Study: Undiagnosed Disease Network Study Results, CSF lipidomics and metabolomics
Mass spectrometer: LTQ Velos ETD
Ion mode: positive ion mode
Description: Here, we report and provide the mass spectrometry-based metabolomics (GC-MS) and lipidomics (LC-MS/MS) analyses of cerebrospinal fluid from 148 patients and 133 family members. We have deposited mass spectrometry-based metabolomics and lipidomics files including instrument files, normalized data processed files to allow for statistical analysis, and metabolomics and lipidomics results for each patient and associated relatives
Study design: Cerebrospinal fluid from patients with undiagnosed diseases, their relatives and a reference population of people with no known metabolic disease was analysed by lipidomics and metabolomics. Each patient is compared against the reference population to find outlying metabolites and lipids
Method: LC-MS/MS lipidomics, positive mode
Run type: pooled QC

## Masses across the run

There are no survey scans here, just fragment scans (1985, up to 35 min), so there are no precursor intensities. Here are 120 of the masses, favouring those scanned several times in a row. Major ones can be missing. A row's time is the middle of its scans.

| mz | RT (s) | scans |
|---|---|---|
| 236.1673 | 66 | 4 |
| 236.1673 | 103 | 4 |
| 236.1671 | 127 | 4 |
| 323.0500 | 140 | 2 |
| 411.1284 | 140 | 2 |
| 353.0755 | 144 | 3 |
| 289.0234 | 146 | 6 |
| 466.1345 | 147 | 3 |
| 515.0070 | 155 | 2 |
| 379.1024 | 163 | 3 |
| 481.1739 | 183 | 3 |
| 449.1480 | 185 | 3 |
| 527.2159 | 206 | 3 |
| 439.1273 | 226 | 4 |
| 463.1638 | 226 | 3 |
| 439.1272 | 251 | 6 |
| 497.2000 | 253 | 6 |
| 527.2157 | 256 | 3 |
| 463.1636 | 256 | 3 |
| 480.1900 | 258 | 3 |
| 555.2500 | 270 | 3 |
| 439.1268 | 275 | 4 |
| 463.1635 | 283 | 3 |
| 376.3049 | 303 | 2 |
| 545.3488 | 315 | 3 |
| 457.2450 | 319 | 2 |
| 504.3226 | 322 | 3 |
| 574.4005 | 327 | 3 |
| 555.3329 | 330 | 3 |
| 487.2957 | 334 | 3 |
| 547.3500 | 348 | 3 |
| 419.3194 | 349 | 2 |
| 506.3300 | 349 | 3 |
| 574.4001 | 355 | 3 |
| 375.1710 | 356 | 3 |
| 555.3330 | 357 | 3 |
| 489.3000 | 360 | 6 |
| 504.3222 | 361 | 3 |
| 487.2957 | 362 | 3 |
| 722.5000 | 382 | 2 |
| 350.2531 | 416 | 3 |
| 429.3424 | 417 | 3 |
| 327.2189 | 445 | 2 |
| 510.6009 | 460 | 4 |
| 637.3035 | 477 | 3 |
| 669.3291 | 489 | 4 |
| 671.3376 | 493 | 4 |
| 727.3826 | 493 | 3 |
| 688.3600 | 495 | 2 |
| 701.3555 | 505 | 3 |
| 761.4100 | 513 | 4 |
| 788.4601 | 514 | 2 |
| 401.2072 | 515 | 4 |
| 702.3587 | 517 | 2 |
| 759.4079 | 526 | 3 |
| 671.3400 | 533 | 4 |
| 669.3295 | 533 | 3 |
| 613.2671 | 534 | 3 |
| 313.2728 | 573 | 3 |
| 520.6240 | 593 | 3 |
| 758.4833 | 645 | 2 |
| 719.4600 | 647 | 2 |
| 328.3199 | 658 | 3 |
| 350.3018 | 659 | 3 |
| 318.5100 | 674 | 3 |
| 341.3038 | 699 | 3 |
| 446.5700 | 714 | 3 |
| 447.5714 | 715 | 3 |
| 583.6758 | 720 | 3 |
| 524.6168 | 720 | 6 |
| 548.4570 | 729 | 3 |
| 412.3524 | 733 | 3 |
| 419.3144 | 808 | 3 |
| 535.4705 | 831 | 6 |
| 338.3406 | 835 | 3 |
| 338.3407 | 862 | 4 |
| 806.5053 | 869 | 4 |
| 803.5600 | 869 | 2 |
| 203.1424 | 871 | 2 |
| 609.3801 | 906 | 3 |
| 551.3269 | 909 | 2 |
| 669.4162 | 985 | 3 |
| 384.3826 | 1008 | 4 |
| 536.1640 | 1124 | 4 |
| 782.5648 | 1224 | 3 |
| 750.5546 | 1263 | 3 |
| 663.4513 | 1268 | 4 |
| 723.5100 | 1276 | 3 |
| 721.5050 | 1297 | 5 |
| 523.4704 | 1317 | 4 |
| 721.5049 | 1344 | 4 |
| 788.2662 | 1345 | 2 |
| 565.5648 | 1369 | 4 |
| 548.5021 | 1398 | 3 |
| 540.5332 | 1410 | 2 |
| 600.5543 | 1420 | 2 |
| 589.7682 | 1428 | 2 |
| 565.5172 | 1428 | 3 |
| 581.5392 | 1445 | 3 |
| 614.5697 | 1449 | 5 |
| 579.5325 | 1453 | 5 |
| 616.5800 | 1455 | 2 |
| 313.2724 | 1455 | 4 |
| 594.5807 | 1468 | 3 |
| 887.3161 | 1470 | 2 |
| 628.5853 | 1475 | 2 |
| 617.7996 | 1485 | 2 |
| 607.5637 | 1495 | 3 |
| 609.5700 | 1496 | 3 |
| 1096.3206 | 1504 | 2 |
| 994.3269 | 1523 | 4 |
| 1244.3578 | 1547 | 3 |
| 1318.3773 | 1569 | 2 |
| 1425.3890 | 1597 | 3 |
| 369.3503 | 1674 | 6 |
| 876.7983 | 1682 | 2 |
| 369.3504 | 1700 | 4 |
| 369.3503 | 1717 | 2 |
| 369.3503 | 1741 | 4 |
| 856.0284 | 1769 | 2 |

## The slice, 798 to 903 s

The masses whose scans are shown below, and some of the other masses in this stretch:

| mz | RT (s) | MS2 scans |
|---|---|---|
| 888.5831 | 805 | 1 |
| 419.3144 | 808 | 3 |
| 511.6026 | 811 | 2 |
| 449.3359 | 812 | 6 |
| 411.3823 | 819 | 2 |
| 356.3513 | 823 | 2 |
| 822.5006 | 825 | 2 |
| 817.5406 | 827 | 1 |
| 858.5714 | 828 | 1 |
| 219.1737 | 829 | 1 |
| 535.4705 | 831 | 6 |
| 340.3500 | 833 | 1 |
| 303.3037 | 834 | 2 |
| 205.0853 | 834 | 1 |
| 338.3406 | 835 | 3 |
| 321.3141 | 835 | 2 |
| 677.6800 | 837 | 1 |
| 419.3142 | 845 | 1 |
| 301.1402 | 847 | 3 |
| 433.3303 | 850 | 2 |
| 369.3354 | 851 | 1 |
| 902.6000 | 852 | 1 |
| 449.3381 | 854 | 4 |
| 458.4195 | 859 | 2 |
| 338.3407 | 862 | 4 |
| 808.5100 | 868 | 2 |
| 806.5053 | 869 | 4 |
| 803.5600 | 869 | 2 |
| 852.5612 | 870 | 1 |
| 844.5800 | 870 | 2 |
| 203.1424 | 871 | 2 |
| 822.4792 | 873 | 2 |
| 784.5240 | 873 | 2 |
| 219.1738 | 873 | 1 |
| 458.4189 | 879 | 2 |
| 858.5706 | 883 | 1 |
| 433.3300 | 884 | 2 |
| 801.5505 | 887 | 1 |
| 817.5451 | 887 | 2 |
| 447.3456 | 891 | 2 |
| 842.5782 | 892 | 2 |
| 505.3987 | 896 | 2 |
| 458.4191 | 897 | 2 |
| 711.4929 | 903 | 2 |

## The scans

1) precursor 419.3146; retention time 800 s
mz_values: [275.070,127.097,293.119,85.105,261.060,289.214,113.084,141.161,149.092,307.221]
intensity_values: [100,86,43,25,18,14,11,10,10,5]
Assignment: Ion formula C26H43O4+; adduct and structure open. This scan alone may not settle the call. Much of the strong signal is not assigned to this ion.

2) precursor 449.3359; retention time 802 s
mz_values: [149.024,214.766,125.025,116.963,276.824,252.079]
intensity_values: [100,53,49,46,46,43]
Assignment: Best ion formula, uncertain: C26H45N2O4+. This scan alone may not settle the call.

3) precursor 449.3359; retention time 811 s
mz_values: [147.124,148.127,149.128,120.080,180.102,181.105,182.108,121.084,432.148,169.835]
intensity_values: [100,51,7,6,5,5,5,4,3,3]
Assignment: Best ion formula, uncertain: C26H45N2O4+. This scan alone may not settle the call. Much of the strong signal is not assigned to this ion.

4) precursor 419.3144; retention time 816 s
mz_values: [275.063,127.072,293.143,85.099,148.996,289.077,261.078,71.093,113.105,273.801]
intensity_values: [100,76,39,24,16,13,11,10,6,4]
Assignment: Best ion formula, uncertain: C26H43O4+. This scan alone may not settle the call. Much of the strong signal is not assigned to this ion.

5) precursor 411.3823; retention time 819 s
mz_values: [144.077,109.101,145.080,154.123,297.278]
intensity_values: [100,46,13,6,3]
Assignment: Best ion formula, uncertain: C26H51O3+.
Peak formulas, by exact mass: m/z 109.101 C8H13+

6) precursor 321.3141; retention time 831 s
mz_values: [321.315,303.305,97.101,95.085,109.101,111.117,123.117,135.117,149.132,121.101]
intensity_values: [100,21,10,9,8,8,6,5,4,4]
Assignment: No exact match. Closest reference: Lactobacillic acid, CCCCCCC1CC1CCCCCCCCCC(=O)O ([M+H-H2O]+ 279.2682), shifted by +42.0470 (+C3H6). Ion formula C22H41O+.
Peak formulas, by exact mass: m/z 321.315 C22H41O+ precursor; m/z 303.305 C22H39+ loss of H2O; m/z 149.132 C11H17+; m/z 135.117 C10H15+; m/z 123.117 C9H15+; m/z 121.101 C9H13+; m/z 111.117 C8H15+; m/z 109.101 C8H13+; m/z 97.101 C7H13+; m/z 95.085 C7H11+

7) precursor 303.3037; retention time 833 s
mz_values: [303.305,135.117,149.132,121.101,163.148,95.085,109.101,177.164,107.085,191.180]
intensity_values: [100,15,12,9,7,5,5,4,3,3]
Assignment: Best ion formula, uncertain: C22H39+.
Peak formulas, by exact mass: m/z 303.305 C22H39+ precursor; m/z 191.180 C14H23+; m/z 177.164 C13H21+; m/z 163.148 C12H19+; m/z 149.132 C11H17+; m/z 135.117 C10H15+; m/z 121.101 C9H13+; m/z 109.101 C8H13+; m/z 107.085 C8H11+; m/z 95.085 C7H11+

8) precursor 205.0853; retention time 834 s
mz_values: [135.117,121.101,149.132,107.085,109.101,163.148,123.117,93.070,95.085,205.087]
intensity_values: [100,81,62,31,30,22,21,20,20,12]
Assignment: Ion formula C12H13O3+; adduct and structure open.

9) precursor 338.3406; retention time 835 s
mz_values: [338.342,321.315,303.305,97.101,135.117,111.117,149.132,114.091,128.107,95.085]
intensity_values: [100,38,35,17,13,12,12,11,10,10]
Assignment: Best ion formula, uncertain: C22H44NO+.
Peak formulas, by exact mass: m/z 338.342 C22H44NO+ precursor; m/z 321.315 C22H41O+ loss of NH3; m/z 303.305 C22H39+ loss of H2O + NH3; m/z 149.132 C11H17+; m/z 135.117 C10H15+; m/z 128.107 C7H14NO+; m/z 114.091 C6H12NO+; m/z 111.117 C8H15+; m/z 97.101 C7H13+; m/z 95.085 C7H11+

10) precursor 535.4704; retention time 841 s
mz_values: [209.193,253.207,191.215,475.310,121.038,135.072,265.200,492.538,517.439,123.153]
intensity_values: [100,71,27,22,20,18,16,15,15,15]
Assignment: Ion formula C34H63O4+; adduct and structure open. This scan alone may not settle the call.

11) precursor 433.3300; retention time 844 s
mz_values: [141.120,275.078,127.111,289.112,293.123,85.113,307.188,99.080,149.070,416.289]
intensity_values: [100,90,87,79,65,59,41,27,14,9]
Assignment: Best ion formula, uncertain: C27H45O4+. This scan alone may not settle the call. Much of the strong signal is not assigned to this ion.

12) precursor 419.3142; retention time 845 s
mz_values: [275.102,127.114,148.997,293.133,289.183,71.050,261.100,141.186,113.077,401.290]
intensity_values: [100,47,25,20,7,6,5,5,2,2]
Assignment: Best ion formula, uncertain: C26H43O4+. This scan alone may not settle the call. Much of the strong signal is not assigned to this ion.

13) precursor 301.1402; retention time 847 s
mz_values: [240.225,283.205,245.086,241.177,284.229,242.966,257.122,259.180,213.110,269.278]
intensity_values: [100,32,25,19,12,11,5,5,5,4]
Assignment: Best ion formula, uncertain: C16H22NaO4+. This ion alone may not settle the call.

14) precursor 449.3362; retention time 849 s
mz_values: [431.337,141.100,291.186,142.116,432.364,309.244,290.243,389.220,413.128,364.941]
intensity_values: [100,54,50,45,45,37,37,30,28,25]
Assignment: Best ion formula, uncertain: C26H45N2O4+. This scan alone may not settle the call. Much of the strong signal is not assigned to this ion.

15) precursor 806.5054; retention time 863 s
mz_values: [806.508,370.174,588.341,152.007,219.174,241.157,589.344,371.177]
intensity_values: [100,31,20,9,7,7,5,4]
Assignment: [M+Na]+ of C48H69N3O6; a weak lead is CC(C)Cc1cc(Cn2c(=O)n(Cc3cc(CC(C)C)c(O)c(C(C)(C)C)c3)c(=O)n(Cc3cc(CC(C)C)c(O)c(C(C)(C)C)c3)c2=O)cc(C(C)(C)C)c1O or something close to it. Class: Benzene and substituted derivatives.
Peak formulas, by exact mass: m/z 806.508 C48H69N3NaO6+ precursor; m/z 219.174 C15H23O+; m/z 152.007 C3H3N3NaO3+

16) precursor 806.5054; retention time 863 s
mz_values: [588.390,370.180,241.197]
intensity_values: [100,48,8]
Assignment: C48H69N3NaO6+; most likely C48H69N3O6 as [M+Na]+. No structure assigned. Class: Benzene and substituted derivatives. This scan alone may not settle the call.

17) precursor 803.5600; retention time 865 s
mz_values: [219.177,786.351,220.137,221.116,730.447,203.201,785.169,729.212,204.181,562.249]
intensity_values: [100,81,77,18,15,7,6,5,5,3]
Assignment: Best ion formula, uncertain: C48H73N4O6+. What was isolated is the M+2 isotope of that ion.

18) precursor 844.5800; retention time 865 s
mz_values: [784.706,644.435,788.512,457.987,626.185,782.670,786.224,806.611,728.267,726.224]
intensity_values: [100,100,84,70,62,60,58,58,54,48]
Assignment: Losses from the precursor: C4H8 to 788.512. No formula scored well. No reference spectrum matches.

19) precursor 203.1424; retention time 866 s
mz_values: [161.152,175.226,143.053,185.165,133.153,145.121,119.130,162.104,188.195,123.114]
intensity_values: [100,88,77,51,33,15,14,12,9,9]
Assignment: Best ion formula, uncertain: C14H19O+. This scan alone may not settle the call. Much of the strong signal is not assigned to this ion.

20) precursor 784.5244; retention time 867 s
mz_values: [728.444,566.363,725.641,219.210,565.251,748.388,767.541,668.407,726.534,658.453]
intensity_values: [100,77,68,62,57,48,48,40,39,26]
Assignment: Elutes with scan 15, and the two masses fit one molecule, C48H69N3O6, as [M+Na]+ there and [M+H]+ here. So this ion is probably C48H70N3O6+.

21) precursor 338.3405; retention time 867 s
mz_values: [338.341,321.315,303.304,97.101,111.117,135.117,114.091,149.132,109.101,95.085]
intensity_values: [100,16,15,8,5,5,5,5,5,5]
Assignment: Tentatively the lipid FA 22:1 amide (C22H43NO, [M+H]+).
Peak formulas, by exact mass: m/z 338.341 C22H44NO+ precursor; m/z 321.315 C22H41O+ loss of NH3; m/z 303.304 C22H39+ loss of H2O + NH3; m/z 149.132 C11H17+; m/z 135.117 C10H15+; m/z 114.091 C6H12NO+; m/z 111.117 C8H15+; m/z 109.101 C8H13+; m/z 97.101 C7H13+; m/z 95.085 C7H11+

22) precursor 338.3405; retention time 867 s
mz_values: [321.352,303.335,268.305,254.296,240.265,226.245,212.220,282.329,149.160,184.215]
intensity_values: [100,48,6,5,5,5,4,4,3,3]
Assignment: Best ion formula, uncertain: C22H44NO+. This scan alone may not settle the call. Much of the strong signal is not assigned to this ion.

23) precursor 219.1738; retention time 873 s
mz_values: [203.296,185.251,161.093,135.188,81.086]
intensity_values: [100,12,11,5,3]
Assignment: Best ion formula, uncertain: C15H23O+. This scan alone may not settle the call. Much of the strong signal is not assigned to this ion.

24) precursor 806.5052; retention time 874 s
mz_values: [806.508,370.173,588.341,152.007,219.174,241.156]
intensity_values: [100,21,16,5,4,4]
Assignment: [M+Na]+ of C48H69N3O6; a weak lead is CC(C)Cc1cc(Cn2c(=O)n(Cc3cc(CC(C)C)c(O)c(C(C)(C)C)c3)c(=O)n(Cc3cc(CC(C)C)c(O)c(C(C)(C)C)c3)c2=O)cc(C(C)(C)C)c1O or something close to it. Class: Benzene and substituted derivatives.
Peak formulas, by exact mass: m/z 806.508 C48H69N3NaO6+ precursor; m/z 219.174 C15H23O+; m/z 152.007 C3H3N3NaO3+

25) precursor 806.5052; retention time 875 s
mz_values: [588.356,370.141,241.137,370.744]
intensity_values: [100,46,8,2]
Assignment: C48H69N3NaO6+; most likely C48H69N3O6 as [M+Na]+. No structure assigned. Class: Benzene and substituted derivatives. This scan alone may not settle the call.
Peak formulas, by exact mass: m/z 588.356 C37H47N3NaO2+

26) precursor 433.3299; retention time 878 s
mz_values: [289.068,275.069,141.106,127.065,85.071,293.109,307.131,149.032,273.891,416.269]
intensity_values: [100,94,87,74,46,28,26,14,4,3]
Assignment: Best ion formula, uncertain: C27H45O4+. This scan alone may not settle the call. Much of the strong signal is not assigned to this ion.

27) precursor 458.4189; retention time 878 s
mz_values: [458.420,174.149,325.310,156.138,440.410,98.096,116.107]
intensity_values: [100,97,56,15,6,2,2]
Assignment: Ion formula C27H56NO4+; adduct and structure open. This scan alone may not settle the call.
Peak formulas, by exact mass: m/z 458.420 C27H56NO4+ precursor; m/z 440.410 C27H54NO3+ loss of H2O; m/z 325.310 C21H41O2+; m/z 174.149 C9H20NO2+; m/z 156.138 C9H18NO+

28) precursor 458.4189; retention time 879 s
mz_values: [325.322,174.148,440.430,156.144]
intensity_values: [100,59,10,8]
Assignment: Best ion formula, uncertain: C27H56NO4+.

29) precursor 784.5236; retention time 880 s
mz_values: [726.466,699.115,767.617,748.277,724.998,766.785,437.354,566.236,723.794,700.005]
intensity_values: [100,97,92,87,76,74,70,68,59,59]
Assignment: This mass peaks at the same time as that of scan 15, and the two masses fit one molecule, C48H69N3O6, as [M+Na]+ there and [M+H]+ here. So this ion is probably C48H70N3O6+.

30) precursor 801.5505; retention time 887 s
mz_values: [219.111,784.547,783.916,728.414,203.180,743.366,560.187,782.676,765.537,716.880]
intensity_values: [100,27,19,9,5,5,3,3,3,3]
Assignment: Best ion formula, uncertain: C48H73N4O6+. This ion alone may not settle the call.
Peak formulas, by exact mass: m/z 219.111 C12H15N2O2+; m/z 203.180 C15H23+

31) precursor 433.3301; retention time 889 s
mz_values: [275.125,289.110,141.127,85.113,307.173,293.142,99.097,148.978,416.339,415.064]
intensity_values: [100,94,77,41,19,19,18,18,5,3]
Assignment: Best ion formula, uncertain: C27H45O4+. This scan alone may not settle the call. Much of the strong signal is not assigned to this ion.

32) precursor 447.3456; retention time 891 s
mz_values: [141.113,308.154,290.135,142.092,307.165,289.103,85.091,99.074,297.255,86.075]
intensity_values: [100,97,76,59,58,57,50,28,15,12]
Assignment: Best ion formula, uncertain: C28H47O4+. This scan alone may not settle the call. Much of the strong signal is not assigned to this ion.

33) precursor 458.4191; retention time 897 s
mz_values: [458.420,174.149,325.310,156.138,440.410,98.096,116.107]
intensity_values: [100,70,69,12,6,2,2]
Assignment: Best ion formula, uncertain: C27H56NO4+. This scan alone may not settle the call.
Peak formulas, by exact mass: m/z 458.420 C27H56NO4+ precursor; m/z 440.410 C27H54NO3+ loss of H2O; m/z 325.310 C21H41O2+; m/z 174.149 C9H20NO2+; m/z 156.138 C9H18NO+

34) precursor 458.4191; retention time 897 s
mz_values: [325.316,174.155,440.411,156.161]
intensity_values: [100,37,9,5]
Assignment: Best ion formula, uncertain: C27H56NO4+. This scan alone may not settle the call.

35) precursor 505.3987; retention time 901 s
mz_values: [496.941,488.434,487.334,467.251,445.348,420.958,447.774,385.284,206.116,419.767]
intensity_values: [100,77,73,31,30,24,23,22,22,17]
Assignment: Best ion formula, uncertain: C30H53N2O4+. This scan alone may not settle the call. Much of the strong signal is not assigned to this ion.

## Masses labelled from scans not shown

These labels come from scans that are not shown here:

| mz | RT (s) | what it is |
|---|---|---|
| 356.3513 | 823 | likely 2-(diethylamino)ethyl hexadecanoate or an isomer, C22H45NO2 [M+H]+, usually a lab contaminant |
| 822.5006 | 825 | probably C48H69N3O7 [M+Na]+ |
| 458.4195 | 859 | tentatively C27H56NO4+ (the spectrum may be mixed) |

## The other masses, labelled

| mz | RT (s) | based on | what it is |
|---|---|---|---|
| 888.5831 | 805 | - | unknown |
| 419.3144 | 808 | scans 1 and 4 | probably C26H43O4+ (the spectrum may be mixed) |
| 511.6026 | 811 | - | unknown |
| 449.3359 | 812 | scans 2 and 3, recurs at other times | tentatively C26H45N2O4+ (perhaps background, or a peak's tail) |
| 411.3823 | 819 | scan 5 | tentatively C26H51O3+ |
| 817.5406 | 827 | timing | probably [M+NH4]+ of the molecule that gives 822.5006 (C48H69N3O7) |
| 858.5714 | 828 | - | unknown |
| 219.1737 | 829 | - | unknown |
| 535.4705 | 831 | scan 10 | probably C34H63O4+ |
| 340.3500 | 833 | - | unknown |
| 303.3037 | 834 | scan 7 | tentatively C22H39+ |
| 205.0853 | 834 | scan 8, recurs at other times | probably C12H13O3+ (perhaps background, or a peak's tail) |
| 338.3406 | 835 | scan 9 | tentatively C22H44NO+ |
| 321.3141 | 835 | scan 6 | C22H41O+ |
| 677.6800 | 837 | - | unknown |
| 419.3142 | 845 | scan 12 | tentatively C26H43O4+ (the spectrum may be mixed) |
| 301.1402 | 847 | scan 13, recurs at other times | tentatively C16H22NaO4+ (perhaps background, or a peak's tail) |
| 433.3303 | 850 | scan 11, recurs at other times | tentatively C27H45O4+ (the spectrum may be mixed) (perhaps background, or a peak's tail) |
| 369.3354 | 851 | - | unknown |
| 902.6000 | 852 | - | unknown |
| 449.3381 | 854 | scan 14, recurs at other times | tentatively C26H45N2O4+ (the spectrum may be mixed) (perhaps background, or a peak's tail) |
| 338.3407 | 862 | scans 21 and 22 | tentatively FA 22:1 amide, C22H43NO [M+H]+, usually a lab contaminant |
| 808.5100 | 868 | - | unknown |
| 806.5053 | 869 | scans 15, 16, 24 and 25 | tentatively CC(C)Cc1cc(Cn2c(=O)n(Cc3cc(CC(C)C)c(O)c(C(C)(C)C)c3)c(=O)n(Cc3cc(CC(C)C)c(O)c(C(C)(C)C)c3)c2=O)cc(C(C)(C)C)c1O or an isomer, C48H69N3O6 [M+Na]+, usually a lab contaminant |
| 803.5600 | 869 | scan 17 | perhaps an isotope peak of C48H73N4O6+ |
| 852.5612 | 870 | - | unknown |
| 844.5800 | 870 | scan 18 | unknown |
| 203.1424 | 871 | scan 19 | tentatively C14H19O+ (the spectrum may be mixed) |
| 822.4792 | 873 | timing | probably [M+K]+ of the molecule that gives 806.5053 (C48H69N3O6), usually a lab contaminant |
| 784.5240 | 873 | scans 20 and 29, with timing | probably [M+H]+ of the molecule that gives 806.5053 (C48H69N3O6), usually a lab contaminant |
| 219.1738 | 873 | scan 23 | tentatively C15H23O+ (the spectrum may be mixed) |
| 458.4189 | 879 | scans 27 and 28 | probably C27H56NO4+ |
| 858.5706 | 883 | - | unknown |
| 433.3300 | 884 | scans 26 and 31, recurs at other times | tentatively C27H45O4+ (the spectrum may be mixed) (perhaps background, or a peak's tail) |
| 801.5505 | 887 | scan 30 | tentatively C48H73N4O6+ |
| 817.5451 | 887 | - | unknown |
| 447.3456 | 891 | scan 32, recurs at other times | tentatively C28H47O4+ (the spectrum may be mixed) (perhaps background, or a peak's tail) |
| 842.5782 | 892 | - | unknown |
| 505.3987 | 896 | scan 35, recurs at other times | tentatively C30H53N2O4+ (the spectrum may be mixed) (perhaps background, or a peak's tail) |
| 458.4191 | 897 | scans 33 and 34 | tentatively C27H56NO4+ |
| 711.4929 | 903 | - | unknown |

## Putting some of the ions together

- At 825 s, 2 masses probably come from one molecule, C48H69N3O7: 822.5006 [M+Na]+ and 817.5406 [M+NH4]+.
- At 869 s, 3 masses probably come from one molecule, tentatively CC(C)Cc1cc(Cn2c(=O)n(Cc3cc(CC(C)C)c(O)c(C(C)(C)C)c3)c(=O)n(Cc3cc(CC(C)C)c(O)c(C(C)(C)C)c3)c2=O)cc(C(C)(C)C)c1O or an isomer (C48H69N3O6), usually a lab contaminant: 806.5053 [M+Na]+, 784.5240 [M+H]+ and 822.4792 [M+K]+.